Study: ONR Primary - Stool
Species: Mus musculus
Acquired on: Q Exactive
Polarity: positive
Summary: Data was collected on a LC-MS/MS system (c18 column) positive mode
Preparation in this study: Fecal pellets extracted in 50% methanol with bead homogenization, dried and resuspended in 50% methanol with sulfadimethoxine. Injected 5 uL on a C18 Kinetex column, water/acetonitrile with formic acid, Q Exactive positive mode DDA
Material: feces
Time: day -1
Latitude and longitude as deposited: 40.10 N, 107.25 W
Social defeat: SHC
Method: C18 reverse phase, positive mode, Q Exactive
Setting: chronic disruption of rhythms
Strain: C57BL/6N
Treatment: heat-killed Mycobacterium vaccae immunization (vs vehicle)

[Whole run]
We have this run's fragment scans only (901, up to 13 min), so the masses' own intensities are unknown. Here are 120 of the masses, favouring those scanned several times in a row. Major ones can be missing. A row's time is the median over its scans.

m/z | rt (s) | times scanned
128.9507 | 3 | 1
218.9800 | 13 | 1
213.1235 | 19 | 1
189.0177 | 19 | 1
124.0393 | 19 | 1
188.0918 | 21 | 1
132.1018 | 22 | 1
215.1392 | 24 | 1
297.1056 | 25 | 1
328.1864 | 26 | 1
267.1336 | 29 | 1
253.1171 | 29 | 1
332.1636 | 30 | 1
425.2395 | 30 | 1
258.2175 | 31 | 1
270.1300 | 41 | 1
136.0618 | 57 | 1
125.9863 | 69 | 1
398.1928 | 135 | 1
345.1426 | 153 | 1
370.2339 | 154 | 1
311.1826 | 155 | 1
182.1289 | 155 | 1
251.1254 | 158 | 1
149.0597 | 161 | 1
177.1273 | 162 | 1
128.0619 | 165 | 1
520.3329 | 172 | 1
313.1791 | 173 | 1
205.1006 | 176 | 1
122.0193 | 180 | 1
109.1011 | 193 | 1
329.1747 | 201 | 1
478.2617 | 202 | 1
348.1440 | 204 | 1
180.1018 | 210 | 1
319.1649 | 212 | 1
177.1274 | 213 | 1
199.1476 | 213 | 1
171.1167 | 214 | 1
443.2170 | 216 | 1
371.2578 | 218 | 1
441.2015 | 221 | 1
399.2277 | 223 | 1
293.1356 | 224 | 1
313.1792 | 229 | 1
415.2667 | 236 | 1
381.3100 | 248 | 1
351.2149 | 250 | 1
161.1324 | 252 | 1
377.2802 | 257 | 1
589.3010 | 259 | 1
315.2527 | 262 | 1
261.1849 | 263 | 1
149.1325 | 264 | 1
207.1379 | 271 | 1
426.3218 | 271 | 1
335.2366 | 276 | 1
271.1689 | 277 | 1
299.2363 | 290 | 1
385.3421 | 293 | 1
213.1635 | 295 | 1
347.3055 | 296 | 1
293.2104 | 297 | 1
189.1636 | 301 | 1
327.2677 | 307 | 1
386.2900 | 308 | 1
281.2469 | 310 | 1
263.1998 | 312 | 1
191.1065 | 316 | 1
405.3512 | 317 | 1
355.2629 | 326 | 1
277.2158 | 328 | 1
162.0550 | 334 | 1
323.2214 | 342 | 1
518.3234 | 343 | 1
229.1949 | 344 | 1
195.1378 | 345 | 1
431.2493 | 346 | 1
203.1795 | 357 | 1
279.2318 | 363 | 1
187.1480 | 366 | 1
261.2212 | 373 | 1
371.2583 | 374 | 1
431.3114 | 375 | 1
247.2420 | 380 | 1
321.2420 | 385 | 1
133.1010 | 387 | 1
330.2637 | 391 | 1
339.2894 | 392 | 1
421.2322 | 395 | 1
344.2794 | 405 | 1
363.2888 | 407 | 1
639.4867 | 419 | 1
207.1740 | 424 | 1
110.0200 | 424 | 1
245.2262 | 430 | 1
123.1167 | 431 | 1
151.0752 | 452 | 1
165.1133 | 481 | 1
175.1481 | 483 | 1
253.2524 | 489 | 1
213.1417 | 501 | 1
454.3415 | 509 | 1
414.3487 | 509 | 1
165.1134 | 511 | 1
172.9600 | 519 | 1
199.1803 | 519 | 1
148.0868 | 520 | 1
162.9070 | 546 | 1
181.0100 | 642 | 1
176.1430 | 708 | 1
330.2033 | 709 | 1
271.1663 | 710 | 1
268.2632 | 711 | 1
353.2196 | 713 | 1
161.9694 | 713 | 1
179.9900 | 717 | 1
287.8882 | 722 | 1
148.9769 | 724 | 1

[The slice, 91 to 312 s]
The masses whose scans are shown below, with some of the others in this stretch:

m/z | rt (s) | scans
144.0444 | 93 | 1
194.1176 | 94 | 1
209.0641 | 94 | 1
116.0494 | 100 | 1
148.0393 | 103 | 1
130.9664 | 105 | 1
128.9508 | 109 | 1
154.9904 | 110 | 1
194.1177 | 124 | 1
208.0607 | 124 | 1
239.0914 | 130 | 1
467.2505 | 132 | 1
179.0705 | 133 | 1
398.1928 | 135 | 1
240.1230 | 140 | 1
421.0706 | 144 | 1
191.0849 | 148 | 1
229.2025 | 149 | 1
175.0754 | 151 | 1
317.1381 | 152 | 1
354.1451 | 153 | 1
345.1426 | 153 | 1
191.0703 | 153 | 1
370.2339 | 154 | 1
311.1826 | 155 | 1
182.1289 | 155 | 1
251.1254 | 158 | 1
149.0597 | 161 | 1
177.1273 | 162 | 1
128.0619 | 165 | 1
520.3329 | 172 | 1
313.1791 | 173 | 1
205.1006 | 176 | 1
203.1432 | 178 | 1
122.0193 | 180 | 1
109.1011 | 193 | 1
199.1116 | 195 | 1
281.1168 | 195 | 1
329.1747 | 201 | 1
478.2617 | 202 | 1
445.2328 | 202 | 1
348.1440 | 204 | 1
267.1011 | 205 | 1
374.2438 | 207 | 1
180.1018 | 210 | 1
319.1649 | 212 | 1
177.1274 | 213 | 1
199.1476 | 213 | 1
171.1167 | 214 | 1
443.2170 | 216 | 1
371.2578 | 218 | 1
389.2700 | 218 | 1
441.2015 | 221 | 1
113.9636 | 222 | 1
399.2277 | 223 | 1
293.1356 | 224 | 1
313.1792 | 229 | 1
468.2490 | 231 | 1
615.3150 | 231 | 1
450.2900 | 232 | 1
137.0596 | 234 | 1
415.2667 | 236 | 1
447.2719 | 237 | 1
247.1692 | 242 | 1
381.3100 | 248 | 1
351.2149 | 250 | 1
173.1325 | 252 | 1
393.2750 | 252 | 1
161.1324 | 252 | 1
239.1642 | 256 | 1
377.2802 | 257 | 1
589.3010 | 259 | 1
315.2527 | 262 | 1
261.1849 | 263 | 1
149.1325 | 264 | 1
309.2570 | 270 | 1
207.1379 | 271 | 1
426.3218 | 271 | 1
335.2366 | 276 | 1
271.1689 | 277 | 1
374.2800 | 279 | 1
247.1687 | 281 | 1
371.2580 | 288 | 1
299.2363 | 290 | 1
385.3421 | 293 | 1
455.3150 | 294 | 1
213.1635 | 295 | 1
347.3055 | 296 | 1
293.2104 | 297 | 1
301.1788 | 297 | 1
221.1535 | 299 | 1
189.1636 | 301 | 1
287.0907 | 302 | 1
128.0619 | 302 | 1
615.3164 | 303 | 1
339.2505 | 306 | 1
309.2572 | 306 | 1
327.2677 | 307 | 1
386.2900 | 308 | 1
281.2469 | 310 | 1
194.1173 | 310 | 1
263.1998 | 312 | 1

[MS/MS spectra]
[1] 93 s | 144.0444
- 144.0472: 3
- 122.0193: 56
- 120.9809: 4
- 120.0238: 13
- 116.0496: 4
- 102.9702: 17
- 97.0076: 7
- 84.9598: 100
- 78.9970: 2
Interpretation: Tentative composition C9H6NO+. This scan alone may not settle the call. Some main peaks are unassigned, so the spectrum may be mixed.

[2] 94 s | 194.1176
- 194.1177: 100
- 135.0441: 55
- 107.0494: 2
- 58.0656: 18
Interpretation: [M]+ of C11H16NO2; best candidate, uncertain: (4-carboxyphenyl)methyl-trimethylazanium, C[N+](C)(C)Cc1ccc(C(=O)O)cc1. Estimated probability 0.58.
Peaks: 194.1177 C11H16NO2+ precursor; 135.0441 C8H7O2+ loss of C3H9N; 107.0494 C7H7O+ loss of C4H9NO; 58.0656 C3H8N+ loss of C8H8O2
Structure candidates for C11H16NO2 [M]+, most likely first: (4-carboxyphenyl)methyl-trimethylazanium, C[N+](C)(C)Cc1ccc(C(=O)O)cc1 0.58; (3-carboxyphenyl)methyl-trimethylazanium, C[N+](C)(C)Cc1cccc(C(=O)O)c1 0.06; none of these 0.36

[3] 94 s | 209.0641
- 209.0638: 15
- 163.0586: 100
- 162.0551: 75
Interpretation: Ion formula C10H10NO4+; adduct and structure open. What was isolated is the M+1 isotope of that ion.

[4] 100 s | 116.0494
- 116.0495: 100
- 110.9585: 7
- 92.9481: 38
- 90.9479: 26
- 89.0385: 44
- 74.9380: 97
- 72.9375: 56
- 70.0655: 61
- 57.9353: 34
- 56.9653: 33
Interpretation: Tentative composition C8H6N+. Another ion of the same compound would help confirm this. Some main peaks are unassigned, so the spectrum may be mixed.

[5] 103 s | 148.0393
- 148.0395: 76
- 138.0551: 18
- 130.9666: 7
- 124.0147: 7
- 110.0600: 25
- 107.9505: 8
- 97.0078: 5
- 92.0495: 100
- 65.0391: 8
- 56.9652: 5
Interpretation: Ion formula C8H6NO2+; adduct and structure open. Estimated probability 1.00.
Peaks: 148.0395 C8H6NO2+ precursor; 92.0495 C6H6N+ loss of C2O2; 65.0391 C5H5+ loss of C3HNO2

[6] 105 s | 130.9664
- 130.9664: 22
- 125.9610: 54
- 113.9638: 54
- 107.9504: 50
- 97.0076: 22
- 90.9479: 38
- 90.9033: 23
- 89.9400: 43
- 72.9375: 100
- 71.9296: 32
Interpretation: Likely inorganic or metal-containing ion. Estimated probability 0.80.

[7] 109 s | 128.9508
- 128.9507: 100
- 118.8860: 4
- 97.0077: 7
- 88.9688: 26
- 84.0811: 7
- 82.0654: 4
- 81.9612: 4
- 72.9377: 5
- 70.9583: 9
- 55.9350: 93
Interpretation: Likely inorganic or metal-containing ion. Estimated probability 0.80.

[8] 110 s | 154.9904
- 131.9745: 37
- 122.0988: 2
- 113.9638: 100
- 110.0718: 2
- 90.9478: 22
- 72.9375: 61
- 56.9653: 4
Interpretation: Likely inorganic or metal-containing ion. Estimated probability 0.80.

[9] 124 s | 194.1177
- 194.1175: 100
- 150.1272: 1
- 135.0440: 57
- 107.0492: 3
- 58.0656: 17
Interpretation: [M]+ of C11H16NO2; best candidate, uncertain: (4-carboxyphenyl)methyl-trimethylazanium, C[N+](C)(C)Cc1ccc(C(=O)O)cc1. Estimated probability 0.58.
Peaks: 194.1175 C11H16NO2+ precursor; 135.0440 C8H7O2+ loss of C3H9N; 107.0492 C7H7O+ loss of C4H9NO; 58.0656 C3H8N+ loss of C8H8O2
Structure candidates for C11H16NO2 [M]+, most likely first: (4-carboxyphenyl)methyl-trimethylazanium, C[N+](C)(C)Cc1ccc(C(=O)O)cc1 0.58; (3-carboxyphenyl)methyl-trimethylazanium, C[N+](C)(C)Cc1cccc(C(=O)O)c1 0.06; none of these 0.36

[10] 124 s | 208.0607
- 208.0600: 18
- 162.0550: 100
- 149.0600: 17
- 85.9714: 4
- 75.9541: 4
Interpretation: Likely formula C10H9NO4 ([M+H]+, ion C10H10NO4+). Estimated probability 0.75.
Peaks: 208.0600 C10H10NO4+ precursor; 162.0550 C9H8NO2+ loss of CH2O2; 149.0600 C9H9O2+ loss of CHNO2
Structure candidates for C10H9NO4 [M+H]+, most likely first: 6,8-dihydroxy-3,4-dihydroisoquinoline-3-carboxylic acid, O=C(O)C1Cc2cc(O)cc(O)c2C=N1 0.11; none of these 0.89

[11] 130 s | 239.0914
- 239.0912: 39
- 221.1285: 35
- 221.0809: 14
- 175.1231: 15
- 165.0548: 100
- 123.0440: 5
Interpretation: Tentative composition C12H15O5+. This spectrum alone may not be enough to confirm it. Estimated probability 0.82.
Peaks: 239.0912 C12H15O5+ precursor; 221.0809 C12H13O4+ loss of H2O; 165.0548 C9H9O3+ loss of C3H6O2; 123.0440 C7H7O2+ loss of C5H8O3

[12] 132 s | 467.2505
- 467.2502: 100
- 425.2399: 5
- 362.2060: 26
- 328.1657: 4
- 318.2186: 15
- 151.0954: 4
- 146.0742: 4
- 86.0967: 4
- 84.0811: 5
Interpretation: Tentative composition C22H35N4O7+. This scan alone may not settle the call. Estimated probability 0.71.
Peaks: 467.2502 C22H35N4O7+ precursor; 425.2399 C20H33N4O6+ loss of C2H2O; 362.2060 C19H28N3O4+ loss of C3H7NO3; 328.1657 C20H24O4+•; 318.2186 C18H28N3O2+ loss of C4H7NO5; 86.0967 C5H12N+; 84.0811 C5H10N+

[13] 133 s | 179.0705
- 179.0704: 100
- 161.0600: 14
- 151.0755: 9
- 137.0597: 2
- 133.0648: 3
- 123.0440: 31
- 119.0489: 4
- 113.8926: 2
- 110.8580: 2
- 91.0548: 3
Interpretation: Likely formula C10H10O3 ([M+H]+, ion C10H11O3+). Estimated probability 0.94.
Peaks: 179.0704 C10H11O3+ precursor; 161.0600 C10H9O2+ loss of H2O; 151.0755 C9H11O2+ loss of CO; 137.0597 C8H9O2+ loss of C2H2O; 133.0648 C9H9O+ loss of CH2O2; 123.0440 C7H7O2+ loss of C3H4O; 119.0489 C8H7O+ loss of C2H4O2; 91.0548 C7H7+ loss of C3H4O3
Structure candidates for C10H10O3 [M+H]+, most likely first: 5,6-dihydroxy-2-methyl-2,3-dihydroinden-1-one, CC1Cc2cc(O)c(O)cc2C1=O 0.18; 3-(3,4-dihydroxyphenyl)-2-methylprop-2-enal, CC(C=O)=Cc1ccc(O)c(O)c1 0.04; 6,7-dihydroxy-3,4-dihydro-2H-naphthalen-1-one, O=C1CCCc2cc(O)c(O)cc21 0.03; none of these 0.75

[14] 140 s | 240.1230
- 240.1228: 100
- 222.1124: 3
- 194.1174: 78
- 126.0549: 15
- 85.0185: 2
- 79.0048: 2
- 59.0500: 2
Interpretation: Likely formula C12H17NO4 ([M+H]+, ion C12H18NO4+). Estimated probability 0.99. Likely class: Carboxylic acids and derivatives.
Peaks: 240.1228 C12H18NO4+ precursor; 194.1174 C11H16NO2+ loss of CH2O2; 126.0549 C6H8NO2+ loss of C6H10O2

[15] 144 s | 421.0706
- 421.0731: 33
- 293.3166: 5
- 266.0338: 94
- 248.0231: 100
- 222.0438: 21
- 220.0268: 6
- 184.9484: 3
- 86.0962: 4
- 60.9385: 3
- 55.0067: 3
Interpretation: Ranked ion formulas (unconfirmed): C18H17N2O8S+ 0.30.

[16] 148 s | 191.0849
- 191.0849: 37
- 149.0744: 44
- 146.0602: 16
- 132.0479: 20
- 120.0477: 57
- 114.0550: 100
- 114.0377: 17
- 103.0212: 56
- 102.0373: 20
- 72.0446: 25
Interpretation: Likely formula C7H14N2O2S ([M+H]+, ion C7H15N2O2S+). Estimated probability 0.90. Likely class: Carboxylic acids and derivatives.
Peaks: 191.0849 C7H15N2O2S+ precursor; 149.0744 C5H13N2OS+ loss of C2H2O; 132.0479 C5H10NOS+ loss of C2H5NO; 120.0477 C4H10NOS+ loss of C3H5NO; 114.0550 C5H8NO2+ loss of C2H7NS; 114.0377 C5H8NS+ loss of C2H7NO2; 103.0212 C4H7OS+ loss of C3H8N2O; 102.0373 C4H8NS+ loss of C3H7NO2; 72.0446 C3H6NO+ loss of C4H9NOS
Structure candidates for C7H14N2O2S [M+H]+, most likely first: S-[2-(3-aminopropanoylamino)ethyl] ethanethioate, CC(=O)SCCNC(=O)CCN 0.38; CC(=O)NCCC(=O)SCCN (in silico) 0.04; none of these 0.58

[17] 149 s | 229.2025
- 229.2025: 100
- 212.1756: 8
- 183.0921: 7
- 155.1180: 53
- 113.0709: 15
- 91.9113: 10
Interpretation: Likely formula C11H24N4O ([M+H]+, ion C11H25N4O+). This scan alone may not settle the call. Estimated probability 0.84.
Peaks: 229.2025 C11H25N4O+ precursor; 212.1756 C11H22N3O+ loss of NH3; 155.1180 C8H15N2O+ loss of C3H10N2; 113.0709 C5H9N2O+ loss of C6H16N2
Structure candidates for C11H24N4O [M+H]+, most likely first: NCCCNCCCCN1CCCNC1=O (in silico) 0.13; N-(3-aminopropyl)-N'-(3-isocyanatopropyl)butane-1,4-diamine, NCCCNCCCCNCCCN=C=O 0.03; none of these 0.84

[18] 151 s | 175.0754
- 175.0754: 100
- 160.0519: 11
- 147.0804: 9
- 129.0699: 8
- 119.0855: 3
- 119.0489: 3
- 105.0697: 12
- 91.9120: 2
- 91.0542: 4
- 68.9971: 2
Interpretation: The ion is best explained as C11H11O2+.
Peaks: 175.0754 C11H11O2+ precursor; 160.0519 C10H8O2+•; 147.0804 C10H11O+ loss of CO; 129.0699 C10H9+ loss of CH2O2; 119.0855 C9H11+ loss of C2O2; 119.0489 C8H7O+ loss of C3H4O; 105.0697 C8H9+ loss of C3H2O2; 91.0542 C7H7+ loss of C4H4O2; 68.9971 C3HO2+ loss of C8H10

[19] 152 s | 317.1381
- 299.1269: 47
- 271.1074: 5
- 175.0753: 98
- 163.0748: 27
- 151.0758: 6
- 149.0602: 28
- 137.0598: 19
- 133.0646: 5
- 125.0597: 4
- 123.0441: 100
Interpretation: Ion formula C18H21O5+; adduct and structure open. Estimated probability 1.00.
Peaks: 299.1269 C18H19O4+ loss of H2O; 175.0753 C11H11O2+ loss of C7H10O3; 163.0748 C10H11O2+ loss of C8H10O3; 151.0758 C9H11O2+ loss of C9H10O3; 149.0602 C9H9O2+ loss of C9H12O3; 137.0598 C8H9O2+ loss of C10H12O3; 133.0646 C9H9O+ loss of C9H12O4; 125.0597 C7H9O2+ loss of C11H12O3; 123.0441 C7H7O2+ loss of C11H14O3

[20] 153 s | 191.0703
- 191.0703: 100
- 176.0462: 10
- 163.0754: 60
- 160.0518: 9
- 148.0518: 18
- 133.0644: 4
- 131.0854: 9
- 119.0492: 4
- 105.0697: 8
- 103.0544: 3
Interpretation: Ion formula C11H11O3+; adduct and structure open. Estimated probability 1.00. Likely class: Cinnamic acids and derivatives.
Peaks: 191.0703 C11H11O3+ precursor; 176.0462 C10H8O3+•; 163.0754 C10H11O2+ loss of CO; 160.0518 C10H8O2+•; 148.0518 C9H8O2+•; 133.0644 C9H9O+ loss of C2H2O2; 119.0492 C8H7O+ loss of C3H4O2; 105.0697 C8H9+ loss of C3H2O3; 103.0544 C8H7+ loss of C3H4O3

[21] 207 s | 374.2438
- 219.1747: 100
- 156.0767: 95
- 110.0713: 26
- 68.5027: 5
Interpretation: Likely formula C21H31N3O3 ([M+H]+, ion C21H32N3O3+). Estimated probability 0.98. Likely class: Carboxylic acids and derivatives.
Peaks: 219.1747 C15H23O+ loss of C6H9N3O2; 156.0767 C6H10N3O2+; 110.0713 C5H8N3+
Structure candidates for C21H31N3O3 [M+H]+, most likely first: CC(C)(C)c1cc(CNC(Cc2cnc[nH]2)C(=O)O)cc(C(C)(C)C)c1O (in silico) 0.20; none of these 0.80

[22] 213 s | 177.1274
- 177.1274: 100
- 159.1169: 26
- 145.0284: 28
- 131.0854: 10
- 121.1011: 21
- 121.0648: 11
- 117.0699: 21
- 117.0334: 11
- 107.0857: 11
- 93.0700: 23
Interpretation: Ion formula C12H17O+; adduct and structure open. Estimated probability 1.00.
Peaks: 177.1274 C12H17O+ precursor; 159.1169 C12H15+ loss of H2O; 131.0854 C10H11+ loss of C2H6O; 121.1011 C9H13+ loss of C3H4O; 121.0648 C8H9O+ loss of C4H8; 117.0699 C9H9+ loss of C3H8O; 107.0857 C8H11+ loss of C4H6O; 93.0700 C7H9+ loss of C5H8O

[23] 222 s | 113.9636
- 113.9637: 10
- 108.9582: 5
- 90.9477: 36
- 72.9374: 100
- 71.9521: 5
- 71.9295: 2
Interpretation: Reads as iron adduct ion (FeC2H4NO+). Estimated probability 0.96.

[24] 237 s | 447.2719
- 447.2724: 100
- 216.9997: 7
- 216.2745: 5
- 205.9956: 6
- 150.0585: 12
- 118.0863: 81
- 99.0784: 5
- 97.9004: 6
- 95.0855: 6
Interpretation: Fragments with one fitting formula: 118.0863 C5H12NO2+, 95.0855 C7H11+.

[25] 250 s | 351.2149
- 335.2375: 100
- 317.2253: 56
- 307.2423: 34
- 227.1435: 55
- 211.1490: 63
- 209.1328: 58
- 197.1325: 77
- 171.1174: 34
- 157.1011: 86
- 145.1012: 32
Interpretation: Tentative composition C20H31O5+. Estimated probability 0.64.
Peaks: 171.1174 C13H15+ loss of C7H16O5; 157.1011 C12H13+ loss of C8H18O5; 145.1012 C11H13+

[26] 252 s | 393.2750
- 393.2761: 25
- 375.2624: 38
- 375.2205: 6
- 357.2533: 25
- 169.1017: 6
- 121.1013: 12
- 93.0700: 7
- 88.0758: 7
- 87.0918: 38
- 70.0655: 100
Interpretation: Likely formula C22H36N2O4 ([M+H]+, ion C22H37N2O4+). Estimated probability 0.82.
Peaks: 393.2761 C22H37N2O4+ precursor; 357.2533 C22H33N2O2+ loss of 2 H2O; 169.1017 C13H13+; 121.1013 C9H13+; 93.0700 C7H9+; 88.0758 C4H10NO+; 87.0918 C4H11N2+; 70.0655 C4H8N+

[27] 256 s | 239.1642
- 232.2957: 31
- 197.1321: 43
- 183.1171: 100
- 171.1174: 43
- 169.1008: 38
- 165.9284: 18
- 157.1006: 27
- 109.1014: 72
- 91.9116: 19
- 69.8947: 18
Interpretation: Tentative composition C14H23O3+.

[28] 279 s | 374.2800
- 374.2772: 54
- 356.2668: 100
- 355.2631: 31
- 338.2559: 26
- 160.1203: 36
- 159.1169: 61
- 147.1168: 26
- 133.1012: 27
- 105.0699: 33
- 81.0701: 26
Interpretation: Fragments with one fitting formula: 159.1169 C12H15+, 147.1168 C11H15+, 133.1012 C10H13+, 105.0699 C8H9+, 81.0701 C6H9+.

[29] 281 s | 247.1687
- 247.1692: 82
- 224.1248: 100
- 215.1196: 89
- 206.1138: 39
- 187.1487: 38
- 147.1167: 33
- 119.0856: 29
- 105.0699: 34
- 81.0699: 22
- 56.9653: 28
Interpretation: Ion formula C16H23O2+; adduct and structure open. Estimated probability 0.98.
Peaks: 247.1692 C16H23O2+ precursor; 187.1487 C14H19+ loss of C2H4O2; 147.1167 C11H15+ loss of C5H8O2; 119.0856 C9H11+ loss of C7H12O2; 105.0699 C8H9+ loss of C8H14O2; 81.0699 C6H9+ loss of C10H14O2

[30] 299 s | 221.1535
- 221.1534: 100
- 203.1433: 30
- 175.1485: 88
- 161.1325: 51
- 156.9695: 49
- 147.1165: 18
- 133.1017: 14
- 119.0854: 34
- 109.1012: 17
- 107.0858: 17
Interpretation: Likely formula C14H20O2 ([M+H]+, ion C14H21O2+). Estimated probability 0.80.
Peaks: 221.1534 C14H21O2+ precursor; 203.1433 C14H19O+ loss of H2O; 175.1485 C13H19+ loss of CH2O2; 161.1325 C12H17+ loss of C2H4O2; 147.1165 C11H15+ loss of C3H6O2; 133.1017 C10H13+ loss of C4H8O2; 119.0854 C9H11+ loss of C5H10O2; 109.1012 C8H13+ loss of C6H8O2; 107.0858 C8H11+ loss of C6H10O2

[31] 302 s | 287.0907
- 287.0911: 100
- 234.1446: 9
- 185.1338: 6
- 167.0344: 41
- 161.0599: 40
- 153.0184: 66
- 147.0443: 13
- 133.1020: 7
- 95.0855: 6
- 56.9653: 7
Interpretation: [M+H]+ of C16H14O5; best candidate, uncertain: Sakuranetin, COc1cc(O)c2c(c1)OC(c1ccc(O)cc1)CC2=O. This scan alone may not settle the call. Estimated probability 0.69.
Peaks: 287.0911 C16H15O5+ precursor; 167.0344 C8H7O4+ loss of C8H8O; 161.0599 C10H9O2+ loss of C6H6O3; 153.0184 C7H5O4+ loss of C9H10O; 147.0443 C9H7O2+ loss of C7H8O3
Structure candidates for C16H14O5 [M+H]+, most likely first: Sakuranetin, COc1cc(O)c2c(c1)OC(c1ccc(O)cc1)CC2=O 0.69; Helichrysetin, COc1cc(O)cc(O)c1C(=O)C=Cc1ccc(O)cc1 0.03; none of these 0.28

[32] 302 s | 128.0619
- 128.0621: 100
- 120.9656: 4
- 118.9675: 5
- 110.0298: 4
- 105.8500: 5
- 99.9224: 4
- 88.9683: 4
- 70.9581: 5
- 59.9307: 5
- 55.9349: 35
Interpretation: Likely inorganic or metal-containing ion. Estimated probability 0.80.

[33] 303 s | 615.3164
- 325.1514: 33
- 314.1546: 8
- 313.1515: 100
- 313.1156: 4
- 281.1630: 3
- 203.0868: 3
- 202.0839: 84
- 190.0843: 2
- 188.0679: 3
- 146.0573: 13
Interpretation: Likely Urobilinogen, CCC1=C(C)C(Cc2[nH]c(Cc3[nH]c(CC4NC(=O)C(C)=C4CC)c(C)c3CCC(=O)O)c(CCC(=O)O)c2C)NC1=O (C33H44N4O6, [M+Na]+). Estimated probability 0.74. Likely class: Tetrapyrroles and derivatives.
Peaks: 202.0839 C10H13NNaO2+; 146.0573 C7H9NNaO+
Structure candidates for C33H44N4O6 [M+Na]+, most likely first: Urobilinogen, CCC1=C(C)C(Cc2[nH]c(Cc3[nH]c(CC4NC(=O)C(C)=C4CC)c(C)c3CCC(=O)O)c(CCC(=O)O)c2C)NC1=O 0.74; CCC1=C(C)C(Cc2[nH]c(Cc3[nH]c(CC4NC(=O)C(CC)=C4C)c(C)c3CCC(=O)O)c(CCC(=O)O)c2C)NC1=O 0.08; none of these 0.18

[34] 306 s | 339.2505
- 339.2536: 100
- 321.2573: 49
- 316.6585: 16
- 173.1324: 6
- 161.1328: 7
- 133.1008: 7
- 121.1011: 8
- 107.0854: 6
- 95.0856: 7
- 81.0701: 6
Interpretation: Fragments with one fitting formula: 133.1008 C10H13+, 121.1011 C9H13+, 107.0854 C8H11+, 95.0856 C7H11+, 81.0701 C6H9+.

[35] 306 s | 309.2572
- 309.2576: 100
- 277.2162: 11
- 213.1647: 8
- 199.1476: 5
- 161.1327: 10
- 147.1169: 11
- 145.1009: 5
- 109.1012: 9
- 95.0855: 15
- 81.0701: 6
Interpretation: Tentative composition C23H33+. This scan alone may not settle the call. Estimated probability 0.75.
Peaks: 309.2576 C23H33+ precursor; 213.1647 C16H21+ loss of C7H12; 199.1476 C15H19+ loss of C8H14; 161.1327 C12H17+ loss of C11H16; 147.1169 C11H15+ loss of C12H18; 145.1009 C11H13+ loss of C12H20; 109.1012 C8H13+; 95.0855 C7H11+; 81.0701 C6H9+

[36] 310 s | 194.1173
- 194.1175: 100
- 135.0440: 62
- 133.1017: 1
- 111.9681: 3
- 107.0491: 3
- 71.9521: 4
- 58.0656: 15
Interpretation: [M]+ of C11H16NO2; best candidate, uncertain: (4-carboxyphenyl)methyl-trimethylazanium, C[N+](C)(C)Cc1ccc(C(=O)O)cc1. Estimated probability 0.58.
Peaks: 194.1175 C11H16NO2+ precursor; 135.0440 C8H7O2+ loss of C3H9N; 107.0491 C7H7O+ loss of C4H9NO; 58.0656 C3H8N+ loss of C8H8O2
Structure candidates for C11H16NO2 [M]+, most likely first: (4-carboxyphenyl)methyl-trimethylazanium, C[N+](C)(C)Cc1ccc(C(=O)O)cc1 0.58; (3-carboxyphenyl)methyl-trimethylazanium, C[N+](C)(C)Cc1cccc(C(=O)O)c1 0.06; none of these 0.36

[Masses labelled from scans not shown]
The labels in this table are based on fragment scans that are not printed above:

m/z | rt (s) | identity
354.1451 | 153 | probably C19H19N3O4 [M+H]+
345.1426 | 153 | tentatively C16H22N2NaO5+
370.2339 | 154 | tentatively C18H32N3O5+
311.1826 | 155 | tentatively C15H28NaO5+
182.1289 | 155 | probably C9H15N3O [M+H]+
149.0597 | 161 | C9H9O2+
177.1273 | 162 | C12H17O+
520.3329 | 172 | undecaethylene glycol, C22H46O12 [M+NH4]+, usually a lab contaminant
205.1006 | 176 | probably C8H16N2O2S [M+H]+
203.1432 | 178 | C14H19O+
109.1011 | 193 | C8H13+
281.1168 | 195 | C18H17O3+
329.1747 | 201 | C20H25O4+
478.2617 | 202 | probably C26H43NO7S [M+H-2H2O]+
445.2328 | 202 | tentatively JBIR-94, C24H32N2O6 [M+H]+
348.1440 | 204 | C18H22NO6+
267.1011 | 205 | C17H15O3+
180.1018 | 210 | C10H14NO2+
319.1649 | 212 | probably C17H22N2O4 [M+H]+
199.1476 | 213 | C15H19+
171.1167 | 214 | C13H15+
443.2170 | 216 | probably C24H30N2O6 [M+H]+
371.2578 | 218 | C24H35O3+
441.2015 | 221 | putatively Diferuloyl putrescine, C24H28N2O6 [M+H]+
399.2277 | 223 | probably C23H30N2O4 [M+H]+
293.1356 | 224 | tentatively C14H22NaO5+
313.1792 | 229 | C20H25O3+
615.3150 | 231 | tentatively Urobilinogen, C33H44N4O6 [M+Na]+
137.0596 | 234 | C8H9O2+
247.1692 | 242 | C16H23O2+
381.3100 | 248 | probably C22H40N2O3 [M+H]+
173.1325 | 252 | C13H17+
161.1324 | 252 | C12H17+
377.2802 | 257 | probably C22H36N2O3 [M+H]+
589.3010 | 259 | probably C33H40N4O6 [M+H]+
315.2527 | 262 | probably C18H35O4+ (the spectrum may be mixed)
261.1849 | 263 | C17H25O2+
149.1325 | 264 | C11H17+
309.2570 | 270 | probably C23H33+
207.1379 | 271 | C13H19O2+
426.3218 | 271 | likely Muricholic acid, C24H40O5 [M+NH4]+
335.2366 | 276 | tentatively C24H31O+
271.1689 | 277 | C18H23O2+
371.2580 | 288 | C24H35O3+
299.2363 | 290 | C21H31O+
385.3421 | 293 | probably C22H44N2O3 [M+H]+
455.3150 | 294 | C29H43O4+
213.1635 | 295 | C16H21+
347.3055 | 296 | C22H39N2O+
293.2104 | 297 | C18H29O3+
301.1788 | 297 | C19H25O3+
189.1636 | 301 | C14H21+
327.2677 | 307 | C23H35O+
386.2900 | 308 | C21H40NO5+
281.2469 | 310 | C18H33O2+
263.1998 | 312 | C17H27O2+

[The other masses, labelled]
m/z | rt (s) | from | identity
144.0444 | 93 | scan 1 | tentatively C9H6NO+ (the spectrum may be mixed)
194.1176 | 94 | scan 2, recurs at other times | tentatively (4-carboxyphenyl)methyl-trimethylazanium, C11H16NO2 [M]+, usually a lab contaminant (perhaps background, or a peak's tail)
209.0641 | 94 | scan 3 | perhaps an isotope peak of C10H10NO4+
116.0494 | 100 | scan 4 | tentatively C8H6N+ (the spectrum may be mixed)
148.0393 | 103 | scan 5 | C8H6NO2+
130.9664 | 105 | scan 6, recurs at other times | probably an inorganic or metal-containing ion (perhaps background, or a peak's tail)
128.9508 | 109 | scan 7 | probably an inorganic or metal-containing ion
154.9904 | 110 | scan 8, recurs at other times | probably an inorganic or metal-containing ion (perhaps background, or a peak's tail)
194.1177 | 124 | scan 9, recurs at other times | tentatively (4-carboxyphenyl)methyl-trimethylazanium, C11H16NO2 [M]+, usually a lab contaminant (perhaps background, or a peak's tail)
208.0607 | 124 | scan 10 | probably C10H9NO4 [M+H]+
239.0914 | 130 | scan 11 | tentatively C12H15O5+
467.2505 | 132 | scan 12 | tentatively C22H35N4O7+
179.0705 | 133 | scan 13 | probably C10H10O3 [M+H]+
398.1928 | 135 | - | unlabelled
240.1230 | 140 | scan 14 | probably C12H17NO4 [M+H]+
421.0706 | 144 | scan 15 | unlabelled
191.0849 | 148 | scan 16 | probably C7H14N2O2S [M+H]+
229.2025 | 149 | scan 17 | probably C11H24N4O [M+H]+
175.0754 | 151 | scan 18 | C11H11O2+
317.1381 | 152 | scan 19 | C18H21O5+
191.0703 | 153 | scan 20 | C11H11O3+
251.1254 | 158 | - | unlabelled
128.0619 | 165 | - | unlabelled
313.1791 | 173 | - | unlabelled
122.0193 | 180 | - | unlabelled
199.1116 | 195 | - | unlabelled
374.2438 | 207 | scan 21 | probably C21H31N3O3 [M+H]+
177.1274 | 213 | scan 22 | C12H17O+
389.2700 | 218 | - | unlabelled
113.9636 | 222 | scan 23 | probably an iron adduct ion
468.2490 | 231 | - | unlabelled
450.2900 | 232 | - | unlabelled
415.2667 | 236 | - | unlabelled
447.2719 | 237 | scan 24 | unlabelled
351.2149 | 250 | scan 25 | tentatively C20H31O5+
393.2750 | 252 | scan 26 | probably C22H36N2O4 [M+H]+
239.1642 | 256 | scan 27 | tentatively C14H23O3+
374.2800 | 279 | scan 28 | unlabelled
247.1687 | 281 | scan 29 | C16H23O2+
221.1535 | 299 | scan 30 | probably C14H20O2 [M+H]+
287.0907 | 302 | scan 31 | tentatively Sakuranetin, C16H14O5 [M+H]+
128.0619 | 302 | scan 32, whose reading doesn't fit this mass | unlabelled
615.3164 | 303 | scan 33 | likely Urobilinogen, C33H44N4O6 [M+Na]+
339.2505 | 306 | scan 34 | unlabelled
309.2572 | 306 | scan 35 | tentatively C23H33+
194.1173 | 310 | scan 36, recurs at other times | tentatively (4-carboxyphenyl)methyl-trimethylazanium, C11H16NO2 [M]+, usually a lab contaminant (perhaps background, or a peak's tail)